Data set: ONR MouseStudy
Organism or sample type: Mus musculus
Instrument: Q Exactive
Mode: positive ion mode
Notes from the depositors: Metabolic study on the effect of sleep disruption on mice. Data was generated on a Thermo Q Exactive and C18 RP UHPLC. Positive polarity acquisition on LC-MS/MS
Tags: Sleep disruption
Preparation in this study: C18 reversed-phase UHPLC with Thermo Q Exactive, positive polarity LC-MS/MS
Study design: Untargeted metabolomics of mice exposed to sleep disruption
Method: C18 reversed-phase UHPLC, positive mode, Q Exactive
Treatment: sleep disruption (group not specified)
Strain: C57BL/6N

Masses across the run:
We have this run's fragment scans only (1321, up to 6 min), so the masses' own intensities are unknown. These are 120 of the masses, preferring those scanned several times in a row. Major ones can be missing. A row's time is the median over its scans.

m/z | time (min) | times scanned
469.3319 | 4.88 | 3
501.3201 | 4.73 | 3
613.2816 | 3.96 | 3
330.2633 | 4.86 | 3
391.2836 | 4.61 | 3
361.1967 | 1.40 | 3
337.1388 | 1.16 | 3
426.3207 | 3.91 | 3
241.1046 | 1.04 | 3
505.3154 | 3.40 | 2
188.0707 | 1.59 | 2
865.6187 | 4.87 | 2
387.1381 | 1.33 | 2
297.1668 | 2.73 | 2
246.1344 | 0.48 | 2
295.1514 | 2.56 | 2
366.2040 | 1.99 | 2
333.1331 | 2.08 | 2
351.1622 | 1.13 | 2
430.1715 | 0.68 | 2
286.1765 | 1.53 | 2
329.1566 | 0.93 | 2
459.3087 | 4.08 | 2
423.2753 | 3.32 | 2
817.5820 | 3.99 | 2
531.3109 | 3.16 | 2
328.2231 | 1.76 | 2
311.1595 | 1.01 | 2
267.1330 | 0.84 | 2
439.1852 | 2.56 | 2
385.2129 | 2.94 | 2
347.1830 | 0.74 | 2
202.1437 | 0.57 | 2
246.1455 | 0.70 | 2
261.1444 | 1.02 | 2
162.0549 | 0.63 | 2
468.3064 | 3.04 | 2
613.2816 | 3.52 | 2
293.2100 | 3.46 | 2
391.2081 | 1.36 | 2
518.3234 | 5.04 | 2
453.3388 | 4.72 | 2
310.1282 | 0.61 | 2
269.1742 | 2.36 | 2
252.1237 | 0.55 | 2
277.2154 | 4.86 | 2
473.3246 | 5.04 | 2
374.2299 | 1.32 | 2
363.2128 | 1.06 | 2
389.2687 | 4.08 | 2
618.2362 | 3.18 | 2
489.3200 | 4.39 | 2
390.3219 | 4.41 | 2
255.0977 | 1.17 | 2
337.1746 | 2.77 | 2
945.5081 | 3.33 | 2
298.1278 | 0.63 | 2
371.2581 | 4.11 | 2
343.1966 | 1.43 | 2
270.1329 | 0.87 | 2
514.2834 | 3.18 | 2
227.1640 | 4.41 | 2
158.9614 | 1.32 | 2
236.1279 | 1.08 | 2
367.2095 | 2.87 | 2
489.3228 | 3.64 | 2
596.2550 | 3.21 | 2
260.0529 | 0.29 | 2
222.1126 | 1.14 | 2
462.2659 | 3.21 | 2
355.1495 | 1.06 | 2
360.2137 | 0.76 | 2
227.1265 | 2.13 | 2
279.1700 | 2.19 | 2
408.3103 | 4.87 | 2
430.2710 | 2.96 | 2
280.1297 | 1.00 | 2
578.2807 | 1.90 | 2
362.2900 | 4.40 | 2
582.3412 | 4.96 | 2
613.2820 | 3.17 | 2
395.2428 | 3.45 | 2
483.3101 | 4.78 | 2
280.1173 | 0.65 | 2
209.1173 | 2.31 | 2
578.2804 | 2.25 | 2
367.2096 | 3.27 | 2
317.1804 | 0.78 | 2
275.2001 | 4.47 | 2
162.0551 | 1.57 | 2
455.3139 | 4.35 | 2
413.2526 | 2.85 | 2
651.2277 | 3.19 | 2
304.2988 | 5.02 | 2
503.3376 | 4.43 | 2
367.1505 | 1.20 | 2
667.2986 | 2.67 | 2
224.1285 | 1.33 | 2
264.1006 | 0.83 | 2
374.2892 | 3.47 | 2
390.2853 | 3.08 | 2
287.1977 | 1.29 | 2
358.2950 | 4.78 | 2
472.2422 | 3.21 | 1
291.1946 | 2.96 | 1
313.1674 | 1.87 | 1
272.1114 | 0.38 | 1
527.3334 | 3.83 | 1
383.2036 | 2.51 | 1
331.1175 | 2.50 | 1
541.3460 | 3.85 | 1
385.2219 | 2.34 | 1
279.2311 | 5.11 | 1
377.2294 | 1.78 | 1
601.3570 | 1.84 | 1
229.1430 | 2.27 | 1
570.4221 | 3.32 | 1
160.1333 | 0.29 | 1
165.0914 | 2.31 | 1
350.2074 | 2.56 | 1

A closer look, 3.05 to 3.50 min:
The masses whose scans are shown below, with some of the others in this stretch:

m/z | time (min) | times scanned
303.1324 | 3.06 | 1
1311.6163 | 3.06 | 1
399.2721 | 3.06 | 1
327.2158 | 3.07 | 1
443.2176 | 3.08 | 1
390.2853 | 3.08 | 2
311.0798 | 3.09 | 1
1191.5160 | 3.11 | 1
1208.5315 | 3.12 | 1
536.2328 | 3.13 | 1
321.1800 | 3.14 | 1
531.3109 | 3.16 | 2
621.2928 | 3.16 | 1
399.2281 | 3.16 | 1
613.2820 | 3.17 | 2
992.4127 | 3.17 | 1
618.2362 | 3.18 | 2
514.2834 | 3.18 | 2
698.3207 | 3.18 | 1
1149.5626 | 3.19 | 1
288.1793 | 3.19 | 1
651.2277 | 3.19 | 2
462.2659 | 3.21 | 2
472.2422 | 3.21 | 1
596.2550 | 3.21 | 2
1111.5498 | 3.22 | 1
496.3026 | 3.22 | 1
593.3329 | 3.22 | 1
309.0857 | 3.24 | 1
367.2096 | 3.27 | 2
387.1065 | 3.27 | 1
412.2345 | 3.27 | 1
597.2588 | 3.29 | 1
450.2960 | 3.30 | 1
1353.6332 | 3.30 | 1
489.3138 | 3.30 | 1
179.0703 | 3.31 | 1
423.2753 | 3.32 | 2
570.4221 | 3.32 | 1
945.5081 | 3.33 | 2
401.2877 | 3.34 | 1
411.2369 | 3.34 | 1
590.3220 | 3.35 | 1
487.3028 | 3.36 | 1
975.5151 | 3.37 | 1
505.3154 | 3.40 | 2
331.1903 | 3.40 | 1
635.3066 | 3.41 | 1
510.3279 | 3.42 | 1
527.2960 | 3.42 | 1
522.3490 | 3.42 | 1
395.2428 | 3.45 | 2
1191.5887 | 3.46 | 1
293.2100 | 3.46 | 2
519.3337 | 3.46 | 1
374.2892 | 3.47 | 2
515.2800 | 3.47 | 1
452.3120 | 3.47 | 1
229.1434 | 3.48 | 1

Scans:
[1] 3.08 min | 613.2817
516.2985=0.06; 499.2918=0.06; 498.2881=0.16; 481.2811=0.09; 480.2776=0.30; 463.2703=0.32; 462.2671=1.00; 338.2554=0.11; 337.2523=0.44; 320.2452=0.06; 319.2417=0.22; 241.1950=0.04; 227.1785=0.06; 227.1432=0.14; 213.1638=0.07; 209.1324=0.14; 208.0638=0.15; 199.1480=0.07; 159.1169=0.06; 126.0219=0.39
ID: [M+NH4]+ of C26H45NO10S2; a weak lead is 3-Sulfocholyltaurine, CC(CCC(=O)NCCS(=O)(=O)O)C1CCC2C3C(O)CC4CC(OS(=O)(=O)O)CCC4(C)C3CC(O)C12C or something close to it. (p = 0.52). Class: Steroids and steroid derivatives.
Possible structures for C26H45NO10S2 [M+NH4]+ (probability):
  3-Sulfocholyltaurine, CC(CCC(=O)NCCS(=O)(=O)O)C1CCC2C3C(O)CC4CC(OS(=O)(=O)O)CCC4(C)C3CC(O)C12C: 0.28
  CC(CCC(=O)NCCS(=O)(=O)O)C1CCC2C3C(OS(=O)(=O)O)CC4CC(O)CCC4(C)C3CC(O)C12C: 0.14
  CC(CCC(=O)NCCS(=O)(=O)O)C1CCC2C3C(O)CC4CC(O)CCC4(C)C3CC(OS(=O)(=O)O)C12C (in silico): 0.03
  something else: 0.55
Peak assignments:
  126.0219 C2H8NO3S+
  159.1169 C12H15+
  199.1480 C15H19+
  208.0638 C7H14NO4S+
  213.1638 C16H21+
  227.1432 C16H19O+
  227.1785 C17H23+
  241.1950 C18H25+
  462.2671 C22H40NO9+
  498.2881 C23H48NO6S2+
  516.2985 C26H46NO7S+

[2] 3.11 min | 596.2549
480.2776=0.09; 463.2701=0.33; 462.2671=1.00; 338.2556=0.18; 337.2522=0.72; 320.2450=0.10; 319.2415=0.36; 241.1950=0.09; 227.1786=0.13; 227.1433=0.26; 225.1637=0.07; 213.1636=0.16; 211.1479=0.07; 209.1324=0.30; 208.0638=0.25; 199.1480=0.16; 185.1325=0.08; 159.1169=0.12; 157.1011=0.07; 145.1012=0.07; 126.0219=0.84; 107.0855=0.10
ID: Elutes with scan 1, and the two masses fit one molecule, C26H45NO10S2, as [M+NH4]+ there and [M+H]+ here. [M+H]+ of C26H45NO10S2; a weak lead is 3-Sulfocholyltaurine, CC(CCC(=O)NCCS(=O)(=O)O)C1CCC2C3C(O)CC4CC(OS(=O)(=O)O)CCC4(C)C3CC(O)C12C or something close to it. (p = 0.52). Class: Steroids and steroid derivatives.
Possible structures for C26H45NO10S2 [M+H]+ (probability):
  3-Sulfocholyltaurine, CC(CCC(=O)NCCS(=O)(=O)O)C1CCC2C3C(O)CC4CC(OS(=O)(=O)O)CCC4(C)C3CC(O)C12C: 0.40
  CC(CCC(=O)NCCS(=O)(=O)O)C1CCC2C3C(OS(=O)(=O)O)CC4CC(O)CCC4(C)C3CC(O)C12C: 0.13
  CC(CCC(=O)NCCS(=O)(=O)O)C1CCC2C3C(OS(=O)(=O)O)C(O)C4CC(O)CCC4(C)C3CCC12C: 0.06
  something else: 0.41
Peak assignments:
  107.0855 C8H11+
  126.0219 C2H8NO3S+
  145.1012 C11H13+
  157.1011 C12H13+
  159.1169 C12H15+
  185.1325 C14H17+
  199.1480 C15H19+
  208.0638 C7H14NO4S+
  209.1324 C16H17+
  211.1479 C16H19+
  213.1636 C16H21+
  225.1637 C17H21+
  227.1433 C16H19O+
  227.1786 C17H23+
  241.1950 C18H25+
  319.2415 C24H31+
  337.2522 C24H33O+
  462.2671 C22H40NO9+

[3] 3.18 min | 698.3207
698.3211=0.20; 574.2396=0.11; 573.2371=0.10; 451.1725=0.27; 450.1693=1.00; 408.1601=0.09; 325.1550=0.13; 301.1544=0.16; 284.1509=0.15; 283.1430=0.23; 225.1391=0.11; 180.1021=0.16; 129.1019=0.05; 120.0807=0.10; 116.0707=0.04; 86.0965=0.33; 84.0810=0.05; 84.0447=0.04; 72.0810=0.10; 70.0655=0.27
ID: C35H48N5O8S+; most likely C35H47N5O8S as [M+H]+. No structure assigned. A better scan would help confirm this. (p = 0.79).
Peak assignments:
  70.0655 C4H8N+
  72.0810 C4H10N+
  84.0447 C4H6NO+
  84.0810 C5H10N+
  86.0965 C5H12N+
  116.0707 C5H10NO2+
  120.0807 C8H10N+
  129.1019 C6H13N2O+
  180.1021 C10H14NO2+
  573.2371 C28H37N4O7S+
  698.3211 C35H48N5O8S+ (precursor)

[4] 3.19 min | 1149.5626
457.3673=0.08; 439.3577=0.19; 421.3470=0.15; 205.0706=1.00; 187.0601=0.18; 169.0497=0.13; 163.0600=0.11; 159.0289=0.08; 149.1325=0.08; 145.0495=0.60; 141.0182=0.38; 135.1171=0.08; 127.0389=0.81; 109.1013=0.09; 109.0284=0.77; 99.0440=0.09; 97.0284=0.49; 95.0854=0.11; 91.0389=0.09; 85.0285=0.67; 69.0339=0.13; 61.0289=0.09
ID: [M+H]+ of C55H88O25; a weak lead is CC(=O)OC1CC(C)(C)CC2C3=CCC4C5(C)CCC(OC6OC(C(=O)O)C(O)C(OC7OCC(O)C(O)C7OC7OC(CO)C(O)C(O)C7O)C6OC6OC(CO)C(O)C(O)C6O)C(C)(C)C5CCC4(C)C3(C)CC(O)C12CO or something close to it. (p = 0.51).
Peak assignments:
  61.0289 C2H5O2+
  69.0339 C4H5O+
  85.0285 C4H5O2+
  91.0389 C3H7O3+
  95.0854 C7H11+
  97.0284 C5H5O2+
  99.0440 C5H7O2+
  109.0284 C6H5O2+
  109.1013 C8H13+
  127.0389 C6H7O3+
  135.1171 C10H15+
  141.0182 C6H5O4+
  145.0495 C6H9O4+
  149.1325 C11H17+
  159.0289 C6H7O5+
  163.0600 C6H11O5+
  169.0497 C8H9O4+
  187.0601 C8H11O5+
  205.0706 C8H13O6+
  421.3470 C30H45O+
  439.3577 C30H47O2+
  457.3673 C30H49O3+

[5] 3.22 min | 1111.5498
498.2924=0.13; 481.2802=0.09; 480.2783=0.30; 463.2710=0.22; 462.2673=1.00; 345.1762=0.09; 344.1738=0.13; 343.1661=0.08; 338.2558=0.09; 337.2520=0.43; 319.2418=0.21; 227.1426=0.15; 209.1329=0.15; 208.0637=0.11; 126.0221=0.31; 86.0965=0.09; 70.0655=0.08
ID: Fragments with one fitting formula: 86.0965 C5H12N+, 70.0655 C4H8N+. No formula scored well. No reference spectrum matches.

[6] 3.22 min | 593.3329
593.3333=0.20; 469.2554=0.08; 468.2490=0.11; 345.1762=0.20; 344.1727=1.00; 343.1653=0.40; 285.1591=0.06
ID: C33H45N4O6+; most likely C33H44N4O6 as [M+H]+. No structure assigned. (p = 0.74). Class: Tetrapyrroles and derivatives.
Possible structures for C33H44N4O6 [M+H]+ (probability):
  CCC1=C(C)C(Cc2[nH]c(C=C3N=C(CC4NC(=O)C(C)C4CC)C(C)=C3CCC(=O)O)c(CCC(=O)O)c2C)NC1=O (in silico): 0.16
  something else: 0.84
Peak assignments:
  285.1591 C17H21N2O2+
  343.1653 C19H23N2O4+
  344.1727 C19H24N2O4+•
  468.2490 C26H34N3O5+
  469.2554 C28H37O6+
  593.3333 C33H45N4O6+ (precursor)

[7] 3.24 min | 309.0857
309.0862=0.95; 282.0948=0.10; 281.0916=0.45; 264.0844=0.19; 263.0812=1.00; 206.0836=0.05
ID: Likely Flazin, O=C(O)c1cc2c([nH]c3ccccc32)c(-c2ccc(CO)o2)n1 (C17H12N2O4, [M+H]+). (p = 0.75).
Possible structures for C17H12N2O4 [M+H]+ (probability):
  Flazin, O=C(O)c1cc2c([nH]c3ccccc32)c(-c2ccc(CO)o2)n1: 0.75
  something else: 0.25
Peak assignments:
  263.0812 C16H11N2O2+
  281.0916 C16H13N2O3+
  309.0862 C17H13N2O4+ (precursor)

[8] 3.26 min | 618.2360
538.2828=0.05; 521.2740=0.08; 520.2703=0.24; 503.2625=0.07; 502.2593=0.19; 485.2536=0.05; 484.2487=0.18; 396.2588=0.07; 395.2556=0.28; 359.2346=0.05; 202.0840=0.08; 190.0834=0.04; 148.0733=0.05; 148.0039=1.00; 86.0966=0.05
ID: Appears at about the same time as scan 1, and together they fit one molecule, C26H45NO10S2, as [M+NH4]+ there and [M+Na]+ here. [M+Na]+ of C26H45NO10S2; a weak lead is 3-Sulfocholyltaurine, CC(CCC(=O)NCCS(=O)(=O)O)C1CCC2C3C(O)CC4CC(OS(=O)(=O)O)CCC4(C)C3CC(O)C12C or something close to it. (p = 0.52). Class: Steroids and steroid derivatives.
Possible structures for C26H45NO10S2 [M+Na]+ (probability):
  3-Sulfocholyltaurine, CC(CCC(=O)NCCS(=O)(=O)O)C1CCC2C3C(O)CC4CC(OS(=O)(=O)O)CCC4(C)C3CC(O)C12C: 0.14
  CC(CCC(=O)NCCS(=O)(=O)O)C1CCC2C3C(OS(=O)(=O)O)CC4CC(O)CCC4(C)C3CC(O)C12C: 0.09
  CC(CCC(=O)NCCS(=O)(=O)O)C1CCC2C3C(OS(=O)(=O)O)C(O)C4CC(O)CCC4(C)C3CCC12C: 0.07
  something else: 0.70
Peak assignments:
  86.0966 C5H12N+
  148.0733 C7H11NNaO+
  190.0834 C9H13NNaO2+
  202.0840 C10H13NNaO2+
  520.2703 C26H43NNaO6S+
  538.2828 C26H45NNaO7S+

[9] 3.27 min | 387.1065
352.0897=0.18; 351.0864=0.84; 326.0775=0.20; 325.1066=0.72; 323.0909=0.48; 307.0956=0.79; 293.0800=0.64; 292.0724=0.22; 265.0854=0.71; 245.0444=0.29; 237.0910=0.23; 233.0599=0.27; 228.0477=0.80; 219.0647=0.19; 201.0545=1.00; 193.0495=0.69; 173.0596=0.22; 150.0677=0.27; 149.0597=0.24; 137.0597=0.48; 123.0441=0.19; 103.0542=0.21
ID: Likely DCA-CC, COc1cc(C2Oc3c(OC)cc(C=CC(=O)O)cc3C2C(=O)O)ccc1O or a close isomer (C20H18O8, [M+H]+). (p = 0.78).
Possible structures for C20H18O8 [M+H]+ (probability):
  DCA-CC, COc1cc(C2Oc3c(OC)cc(C=CC(=O)O)cc3C2C(=O)O)ccc1O: 0.33
  COc1cc(C=C(C(=O)O)c2c(C=CC(=O)O)ccc(OC)c2O)ccc1O: 0.07
  COc1cc(C=C(C(=O)O)C(=Cc2ccc(O)c(OC)c2)C(=O)O)ccc1O: 0.07
  COc1ccc(C2Oc3c(OC)ccc(C=CC(=O)O)c3C2C(=O)O)cc1O: 0.04
  something else: 0.49
Peak assignments:
  103.0542 C8H7+
  123.0441 C7H7O2+
  137.0597 C8H9O2+
  149.0597 C9H9O2+
  150.0677 C9H10O2+•
  173.0596 C11H9O2+
  193.0495 C10H9O4+
  201.0545 C12H9O3+
  219.0647 C12H11O4+
  233.0599 C16H9O2+
  237.0910 C16H13O2+
  245.0444 C13H9O5+
  265.0854 C17H13O3+
  292.0724 C18H12O4+•
  293.0800 C18H13O4+
  307.0956 C19H15O4+
  323.0909 C19H15O5+
  325.1066 C19H17O5+
  326.0775 C18H14O6+•
  351.0864 C20H15O6+

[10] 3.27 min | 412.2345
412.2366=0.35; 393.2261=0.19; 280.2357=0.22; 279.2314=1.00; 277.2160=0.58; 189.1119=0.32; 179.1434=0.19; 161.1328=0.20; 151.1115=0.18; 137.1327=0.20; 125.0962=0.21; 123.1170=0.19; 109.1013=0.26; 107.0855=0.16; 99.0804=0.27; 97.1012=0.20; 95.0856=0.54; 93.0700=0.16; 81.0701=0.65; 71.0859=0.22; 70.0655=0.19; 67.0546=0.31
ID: C18H38NO7S+; most likely C18H34O7S as [M+NH4]+. No structure assigned. (p = 0.84).
Peak assignments:
  67.0546 C5H7+
  71.0859 C5H11+
  81.0701 C6H9+
  93.0700 C7H9+
  95.0856 C7H11+
  97.1012 C7H13+
  99.0804 C6H11O+
  107.0855 C8H11+
  109.1013 C8H13+
  123.1170 C9H15+
  125.0962 C8H13O+
  137.1327 C10H17+
  151.1115 C10H15O+
  161.1328 C12H17+
  179.1434 C12H19O+
  189.1119 C9H17O4+
  412.2366 C18H38NO7S+ (precursor)

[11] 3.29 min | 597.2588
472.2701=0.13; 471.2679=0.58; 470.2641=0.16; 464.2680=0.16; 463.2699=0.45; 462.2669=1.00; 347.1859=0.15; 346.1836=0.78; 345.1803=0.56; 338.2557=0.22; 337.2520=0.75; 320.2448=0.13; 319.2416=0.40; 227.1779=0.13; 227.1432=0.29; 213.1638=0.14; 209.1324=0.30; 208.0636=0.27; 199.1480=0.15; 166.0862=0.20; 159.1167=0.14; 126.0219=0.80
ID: [M+H]+ of C26H45NO10S2; a weak lead is 3-Sulfocholyltaurine, CC(CCC(=O)NCCS(=O)(=O)O)C1CCC2C3C(O)CC4CC(OS(=O)(=O)O)CCC4(C)C3CC(O)C12C or something close to it. (p = 0.50) Class: Steroids and steroid derivatives. The selected precursor is its M+1 isotope peak.

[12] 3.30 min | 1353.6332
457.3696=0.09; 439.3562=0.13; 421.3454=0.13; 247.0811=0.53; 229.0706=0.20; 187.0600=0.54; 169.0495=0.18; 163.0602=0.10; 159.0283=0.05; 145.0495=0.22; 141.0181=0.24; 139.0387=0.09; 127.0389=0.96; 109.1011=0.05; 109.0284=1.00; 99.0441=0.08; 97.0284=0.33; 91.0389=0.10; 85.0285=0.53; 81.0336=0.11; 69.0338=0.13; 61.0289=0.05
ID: Tentative composition C63H101O31+. (p = 0.78).
Peak assignments:
  61.0289 C2H5O2+
  69.0338 C4H5O+
  81.0336 C5H5O+
  85.0285 C4H5O2+
  91.0389 C3H7O3+
  97.0284 C5H5O2+
  99.0441 C5H7O2+
  109.0284 C6H5O2+
  109.1011 C8H13+
  127.0389 C6H7O3+
  139.0387 C7H7O3+
  141.0181 C6H5O4+
  145.0495 C6H9O4+
  159.0283 C6H7O5+
  163.0602 C6H11O5+
  169.0495 C8H9O4+
  187.0600 C8H11O5+
  229.0706 C10H13O6+
  247.0811 C10H15O7+
  421.3454 C30H45O+
  439.3562 C30H47O2+
  457.3696 C30H49O3+

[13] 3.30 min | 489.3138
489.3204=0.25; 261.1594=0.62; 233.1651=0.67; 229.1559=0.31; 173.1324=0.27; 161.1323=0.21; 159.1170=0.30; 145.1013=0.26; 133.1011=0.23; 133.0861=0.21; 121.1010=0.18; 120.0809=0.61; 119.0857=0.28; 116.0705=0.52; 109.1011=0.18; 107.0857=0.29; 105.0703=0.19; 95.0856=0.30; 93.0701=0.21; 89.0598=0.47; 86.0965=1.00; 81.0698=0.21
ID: Fragments with one fitting formula: 173.1324 C13H17+, 161.1323 C12H17+, 159.1170 C12H15+, 145.1013 C11H13+, 120.0809 C8H10N+, 119.0857 C9H11+, 116.0705 C5H10NO2+, 109.1011 C8H13+, 107.0857 C8H11+, 105.0703 C8H9+, 95.0856 C7H11+, 93.0701 C7H9+, 89.0598 C4H9O2+, 86.0965 C5H12N+, 81.0698 C6H9+. Often a marker: 120.0809 (phenylalanine immonium), 89.0598 (polyethylene glycol unit), 86.0965 (leucine or isoleucine immonium); isomers are possible. No formula scored well. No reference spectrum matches.

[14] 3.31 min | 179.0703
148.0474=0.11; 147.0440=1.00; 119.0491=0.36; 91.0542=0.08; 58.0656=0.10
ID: [M+H]+ of C10H10O3; best candidate, uncertain: Methyl 4-hydroxycinnamate, COC(=O)C=Cc1ccc(O)cc1. (p = 0.53). Class: Cinnamic acids and derivatives.
Possible structures for C10H10O3 [M+H]+ (probability):
  Methyl 4-hydroxycinnamate, COC(=O)C=Cc1ccc(O)cc1: 0.53
  methyl (2E)-3-(3-hydroxyphenyl)acrylate, COC(=O)C=Cc1cccc(O)c1: 0.04
  something else: 0.43
Peak assignments:
  91.0542 C7H7+
  119.0491 C8H7O+
  147.0440 C9H7O2+

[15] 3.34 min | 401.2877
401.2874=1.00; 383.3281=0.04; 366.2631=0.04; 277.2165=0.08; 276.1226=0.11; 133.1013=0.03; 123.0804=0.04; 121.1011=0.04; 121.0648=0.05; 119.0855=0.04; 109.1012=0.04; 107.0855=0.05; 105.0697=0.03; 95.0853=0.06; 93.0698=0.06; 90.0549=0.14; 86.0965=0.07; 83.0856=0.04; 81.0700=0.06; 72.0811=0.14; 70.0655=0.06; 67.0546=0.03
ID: Fragments with one fitting formula: 119.0855 C9H11+, 109.1012 C8H13+, 107.0855 C8H11+, 105.0697 C8H9+, 95.0853 C7H11+, 93.0698 C7H9+, 90.0549 C3H8NO2+, 86.0965 C5H12N+, 83.0856 C6H11+, 81.0700 C6H9+, 72.0811 C4H10N+, 70.0655 C4H8N+, 67.0546 C5H7+. Often a marker: 86.0965 (leucine or isoleucine immonium), 70.0655 (proline immonium); isomers are possible. No formula scored well. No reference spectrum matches.

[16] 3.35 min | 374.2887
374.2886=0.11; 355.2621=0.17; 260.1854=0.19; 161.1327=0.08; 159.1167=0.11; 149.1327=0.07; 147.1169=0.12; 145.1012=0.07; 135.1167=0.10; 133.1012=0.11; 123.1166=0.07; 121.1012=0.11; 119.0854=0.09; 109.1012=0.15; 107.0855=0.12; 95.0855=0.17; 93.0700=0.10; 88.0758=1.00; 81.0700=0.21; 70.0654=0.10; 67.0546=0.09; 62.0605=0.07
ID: Candidate ion formulas, none certain: C20H40NO5+ 0.63. If C20H40NO5+: assigned ions: 260.1854 C13H26NO4+, 161.1327 C12H17+, 159.1167 C12H15+, 149.1327 C11H17+, 147.1169 C11H15+, 145.1012 C11H13+, 135.1167 C10H15+, 123.1166 C9H15+, 119.0854 C9H11+, 109.1012 C8H13+, 107.0855 C8H11+, 95.0855 C7H11+, 93.0700 C7H9+, 81.0700 C6H9+, 67.0546 C5H7+. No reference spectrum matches.

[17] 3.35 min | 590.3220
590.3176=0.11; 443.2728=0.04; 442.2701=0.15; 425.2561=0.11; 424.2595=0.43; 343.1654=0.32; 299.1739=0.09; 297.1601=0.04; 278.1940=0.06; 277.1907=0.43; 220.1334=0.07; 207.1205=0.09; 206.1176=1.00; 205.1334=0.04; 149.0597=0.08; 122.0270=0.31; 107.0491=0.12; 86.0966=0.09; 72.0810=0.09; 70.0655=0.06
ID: Tentative composition C30H50NNaO7P+. The call may need more than this one scan. (p = 0.52).
Peak assignments:
  70.0655 C4H8N+
  72.0810 C4H10N+
  86.0966 C5H12N+
  107.0491 C7H7O+
  149.0597 C9H9O2+
  206.1176 C12H16NO2+
  220.1334 C13H18NO2+
  299.1739 C14H29NaO3P+
  590.3176 C30H50NNaO7P+ (precursor)

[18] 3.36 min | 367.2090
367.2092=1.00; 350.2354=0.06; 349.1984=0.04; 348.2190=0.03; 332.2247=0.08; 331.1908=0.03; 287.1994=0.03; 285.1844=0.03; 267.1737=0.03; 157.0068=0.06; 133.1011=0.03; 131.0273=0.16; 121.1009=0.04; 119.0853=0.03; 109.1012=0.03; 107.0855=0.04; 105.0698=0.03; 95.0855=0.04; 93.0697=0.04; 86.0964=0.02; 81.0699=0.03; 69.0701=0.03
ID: Neutral losses: H2O to 349.1984. Fragments with one fitting formula: 119.0853 C9H11+, 109.1012 C8H13+, 107.0855 C8H11+, 105.0698 C8H9+, 95.0855 C7H11+, 93.0697 C7H9+, 86.0964 C5H12N+, 81.0699 C6H9+, 69.0701 C5H9+. No formula scored well. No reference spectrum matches.

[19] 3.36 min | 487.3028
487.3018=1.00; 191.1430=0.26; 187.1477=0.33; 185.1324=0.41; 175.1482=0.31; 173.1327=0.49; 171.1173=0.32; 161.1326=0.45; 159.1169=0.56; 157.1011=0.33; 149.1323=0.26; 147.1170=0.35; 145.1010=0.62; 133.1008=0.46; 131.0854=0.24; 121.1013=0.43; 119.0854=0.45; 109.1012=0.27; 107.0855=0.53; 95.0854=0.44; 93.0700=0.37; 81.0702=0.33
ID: Fragments with one fitting formula: 173.1327 C13H17+, 171.1173 C13H15+, 161.1326 C12H17+, 159.1169 C12H15+, 157.1011 C12H13+, 149.1323 C11H17+, 147.1170 C11H15+, 145.1010 C11H13+, 131.0854 C10H11+, 119.0854 C9H11+, 109.1012 C8H13+, 107.0855 C8H11+, 95.0854 C7H11+, 93.0700 C7H9+, 81.0702 C6H9+. No formula scored well. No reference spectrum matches.

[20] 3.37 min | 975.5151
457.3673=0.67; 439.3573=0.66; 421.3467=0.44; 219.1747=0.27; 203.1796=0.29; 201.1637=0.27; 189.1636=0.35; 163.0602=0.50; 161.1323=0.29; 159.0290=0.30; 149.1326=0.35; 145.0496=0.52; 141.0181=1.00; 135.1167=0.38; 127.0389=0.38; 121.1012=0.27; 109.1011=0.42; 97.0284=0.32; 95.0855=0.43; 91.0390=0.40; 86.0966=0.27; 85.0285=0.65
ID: Fragments with one fitting formula: 161.1323 C12H17+, 149.1326 C11H17+, 135.1167 C10H15+, 109.1011 C8H13+, 95.0855 C7H11+, 91.0390 C3H7O3+, 86.0966 C5H12N+, 85.0285 C4H5O2+. Often a marker: 86.0966 (leucine or isoleucine immonium); isomers are possible. No formula scored well. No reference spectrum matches.

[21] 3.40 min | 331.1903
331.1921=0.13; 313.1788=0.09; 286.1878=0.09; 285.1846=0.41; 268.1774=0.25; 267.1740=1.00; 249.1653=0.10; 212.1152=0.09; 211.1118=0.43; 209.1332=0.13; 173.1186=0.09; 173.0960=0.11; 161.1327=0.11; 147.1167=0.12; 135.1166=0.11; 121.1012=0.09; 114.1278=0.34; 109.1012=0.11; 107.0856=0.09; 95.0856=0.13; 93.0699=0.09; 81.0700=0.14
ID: C20H27O4+; most likely C20H26O4 as [M+H]+. No structure assigned. (p = 0.83).
Possible structures for C20H26O4 [M+H]+ (probability):
  15-Hydroxy-7-oxodehydroabietic acid, CC(C)(O)c1ccc2c(c1)C(=O)CC1C(C)(C(=O)O)CCCC21C: 0.17
  C=C1C(=O)C23CCC4C(C)(C(=O)O)CCCC4(C)C2=CCC1(O)C3: 0.09
  C=C(CO)c1ccc2c(c1)C(O)CC1C(C)(C(=O)O)CCCC21C: 0.07
  C=C1C(=O)C23CC1CC=C2C1(C)CCCC(C)(C(=O)O)C1C(O)C3: 0.04
  something else: 0.63
Peak assignments:
  81.0700 C6H9+
  93.0699 C7H9+
  95.0856 C7H11+
  107.0856 C8H11+
  109.1012 C8H13+
  135.1166 C10H15+
  147.1167 C11H15+
  161.1327 C12H17+
  173.0960 C12H13O+
  209.1332 C16H17+
  211.1118 C15H15O+
  249.1653 C19H21+
  267.1740 C19H23O+
  285.1846 C19H25O2+
  313.1788 C20H25O3+
  331.1921 C20H27O4+ (precursor)

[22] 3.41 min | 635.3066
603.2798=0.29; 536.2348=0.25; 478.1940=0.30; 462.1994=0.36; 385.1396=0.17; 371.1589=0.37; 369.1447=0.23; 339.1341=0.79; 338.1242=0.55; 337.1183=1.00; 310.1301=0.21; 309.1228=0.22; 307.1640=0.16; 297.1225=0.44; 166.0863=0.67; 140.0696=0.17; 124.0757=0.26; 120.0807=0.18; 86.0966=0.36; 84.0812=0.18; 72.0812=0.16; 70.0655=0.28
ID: C34H43N4O8+; most likely C34H42N4O8 as [M+H]+. No structure assigned. (p = 0.89). Class: Tetrapyrroles and derivatives.
Possible structures for C34H42N4O8 [M+H]+ (probability):
  CCC1=C(C)C(Cc2[nH]c(C3c4[nH]c(CC5NC(=O)C(C)=C5CCO)c(C)c4C(=O)C3C(=O)OC)c(CCC(=O)O)c2C)NC1=O (in silico): 0.12
  something else: 0.88
Peak assignments:
  70.0655 C4H8N+
  72.0812 C4H10N+
  84.0812 C5H10N+
  86.0966 C5H12N+
  120.0807 C8H10N+
  124.0757 C7H10NO+
  166.0863 C9H12NO2+
  297.1225 C17H17N2O3+
  307.1640 C16H23N2O4+
  309.1228 C18H17N2O3+
  310.1301 C15H20NO6+
  337.1183 C19H17N2O4+
  338.1242 C16H20NO7+
  339.1341 C19H19N2O4+
  369.1447 C20H21N2O5+
  371.1589 C20H23N2O5+
  385.1396 C20H21N2O6+
  478.1940 C26H28N3O6+
  603.2798 C33H39N4O7+

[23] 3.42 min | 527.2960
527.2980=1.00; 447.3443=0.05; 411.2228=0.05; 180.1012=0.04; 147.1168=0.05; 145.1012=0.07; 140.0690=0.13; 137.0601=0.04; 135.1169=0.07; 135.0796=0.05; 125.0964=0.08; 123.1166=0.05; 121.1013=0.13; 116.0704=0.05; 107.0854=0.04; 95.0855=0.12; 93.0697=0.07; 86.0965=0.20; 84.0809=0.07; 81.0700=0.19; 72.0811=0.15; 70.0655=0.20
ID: Fragments with one fitting formula: 147.1168 C11H15+, 145.1012 C11H13+, 135.1169 C10H15+, 123.1166 C9H15+, 116.0704 C5H10NO2+, 107.0854 C8H11+, 95.0855 C7H11+, 93.0697 C7H9+, 86.0965 C5H12N+, 84.0809 C5H10N+, 81.0700 C6H9+, 72.0811 C4H10N+, 70.0655 C4H8N+. Often a marker: 86.0965 (leucine or isoleucine immonium), 84.0809 (lysine or pipecolate immonium), 70.0655 (proline immonium); isomers are possible. Candidate ion formulas, none certain: C26H43N2O9+ 0.13. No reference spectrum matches.

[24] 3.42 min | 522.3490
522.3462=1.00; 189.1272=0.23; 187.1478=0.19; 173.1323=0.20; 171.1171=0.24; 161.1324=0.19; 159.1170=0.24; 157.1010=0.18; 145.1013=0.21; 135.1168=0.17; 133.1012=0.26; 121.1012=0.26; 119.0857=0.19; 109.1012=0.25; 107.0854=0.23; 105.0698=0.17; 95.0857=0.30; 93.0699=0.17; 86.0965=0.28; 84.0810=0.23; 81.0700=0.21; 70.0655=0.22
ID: Fragments with one fitting formula: 173.1323 C13H17+, 171.1171 C13H15+, 161.1324 C12H17+, 159.1170 C12H15+, 157.1010 C12H13+, 145.1013 C11H13+, 135.1168 C10H15+, 119.0857 C9H11+, 109.1012 C8H13+, 107.0854 C8H11+, 105.0698 C8H9+, 95.0857 C7H11+, 93.0699 C7H9+, 86.0965 C5H12N+, 84.0810 C5H10N+, 81.0700 C6H9+, 70.0655 C4H8N+. Often a marker: 86.0965 (leucine or isoleucine immonium), 84.0810 (lysine or pipecolate immonium), 70.0655 (proline immonium); isomers are possible. No formula scored well. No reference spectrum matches.

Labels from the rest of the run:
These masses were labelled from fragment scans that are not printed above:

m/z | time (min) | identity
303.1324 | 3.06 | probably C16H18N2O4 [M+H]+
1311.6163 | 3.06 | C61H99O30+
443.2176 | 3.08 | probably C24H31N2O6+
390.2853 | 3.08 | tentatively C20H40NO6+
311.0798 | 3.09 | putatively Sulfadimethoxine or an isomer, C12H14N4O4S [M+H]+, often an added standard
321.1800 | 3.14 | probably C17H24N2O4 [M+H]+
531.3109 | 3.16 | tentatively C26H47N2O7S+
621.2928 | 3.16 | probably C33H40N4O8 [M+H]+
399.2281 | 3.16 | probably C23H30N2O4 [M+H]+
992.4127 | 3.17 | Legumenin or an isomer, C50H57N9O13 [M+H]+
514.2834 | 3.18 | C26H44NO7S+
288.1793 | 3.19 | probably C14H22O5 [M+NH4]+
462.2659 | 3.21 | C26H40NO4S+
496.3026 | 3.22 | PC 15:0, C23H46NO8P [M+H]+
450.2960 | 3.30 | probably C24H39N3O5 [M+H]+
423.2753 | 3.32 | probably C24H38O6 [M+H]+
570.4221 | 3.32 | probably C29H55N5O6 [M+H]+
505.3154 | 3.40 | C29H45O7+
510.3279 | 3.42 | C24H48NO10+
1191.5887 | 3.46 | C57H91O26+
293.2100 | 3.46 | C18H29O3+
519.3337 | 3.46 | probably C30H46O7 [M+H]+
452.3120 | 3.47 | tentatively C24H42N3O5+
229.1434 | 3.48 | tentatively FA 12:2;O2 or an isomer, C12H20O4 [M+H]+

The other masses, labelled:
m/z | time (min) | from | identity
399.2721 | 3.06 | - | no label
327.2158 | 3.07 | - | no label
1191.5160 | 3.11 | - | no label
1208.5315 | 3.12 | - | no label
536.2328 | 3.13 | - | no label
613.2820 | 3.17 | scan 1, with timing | probably [M+NH4]+ of the molecule that gives 596.2550 (tentatively 3-Sulfocholyltaurine or an isomer)
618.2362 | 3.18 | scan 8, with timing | probably [M+Na]+ of the molecule that gives 596.2550 (tentatively 3-Sulfocholyltaurine or an isomer)
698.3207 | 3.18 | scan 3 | probably C35H47N5O8S [M+H]+
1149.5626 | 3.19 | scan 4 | tentatively CC(=O)OC1CC(C)(C)CC2C3=CCC4C5(C)CCC(OC6OC(C(=O)O)C(O)C(OC7OCC(O)C(O)C7OC7OC(CO)C(O)C(O)C7O)C6OC6OC(CO)C(O)C(O)C6O)C(C)(C)C5CCC4(C)C3(C)CC(O)C12CO or an isomer, C55H88O25 [M+H]+
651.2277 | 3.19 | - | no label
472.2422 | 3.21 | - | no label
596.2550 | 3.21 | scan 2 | tentatively 3-Sulfocholyltaurine or an isomer, C26H45NO10S2 [M+H]+
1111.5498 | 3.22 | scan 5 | no label
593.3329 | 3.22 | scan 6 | probably C33H44N4O6 [M+H]+
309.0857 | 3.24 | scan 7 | likely Flazin, C17H12N2O4 [M+H]+
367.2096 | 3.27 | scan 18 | no label
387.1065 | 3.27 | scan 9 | likely DCA-CC or an isomer, C20H18O8 [M+H]+
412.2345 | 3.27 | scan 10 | probably C18H34O7S [M+NH4]+
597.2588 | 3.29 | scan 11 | perhaps an isotope peak of C26H46NO10S2+
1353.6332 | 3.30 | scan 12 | tentatively C63H101O31+
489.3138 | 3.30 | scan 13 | no label
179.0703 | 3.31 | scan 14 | tentatively Methyl 4-hydroxycinnamate, C10H10O3 [M+H]+
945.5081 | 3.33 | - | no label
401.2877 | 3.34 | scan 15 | no label
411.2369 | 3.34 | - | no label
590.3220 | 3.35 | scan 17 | tentatively C30H50NNaO7P+
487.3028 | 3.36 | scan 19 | no label
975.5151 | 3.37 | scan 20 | no label
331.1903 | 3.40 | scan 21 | probably C20H26O4 [M+H]+
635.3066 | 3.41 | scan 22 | probably C34H42N4O8 [M+H]+
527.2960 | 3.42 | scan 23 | no label
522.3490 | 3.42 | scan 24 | no label
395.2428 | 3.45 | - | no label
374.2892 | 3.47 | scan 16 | no label
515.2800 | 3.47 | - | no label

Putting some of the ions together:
- At 3.21 min, 3 masses probably come from one molecule, tentatively 3-Sulfocholyltaurine or an isomer (C26H45NO10S2): 596.2550 [M+H]+, 618.2362 [M+Na]+ and 613.2820 [M+NH4]+.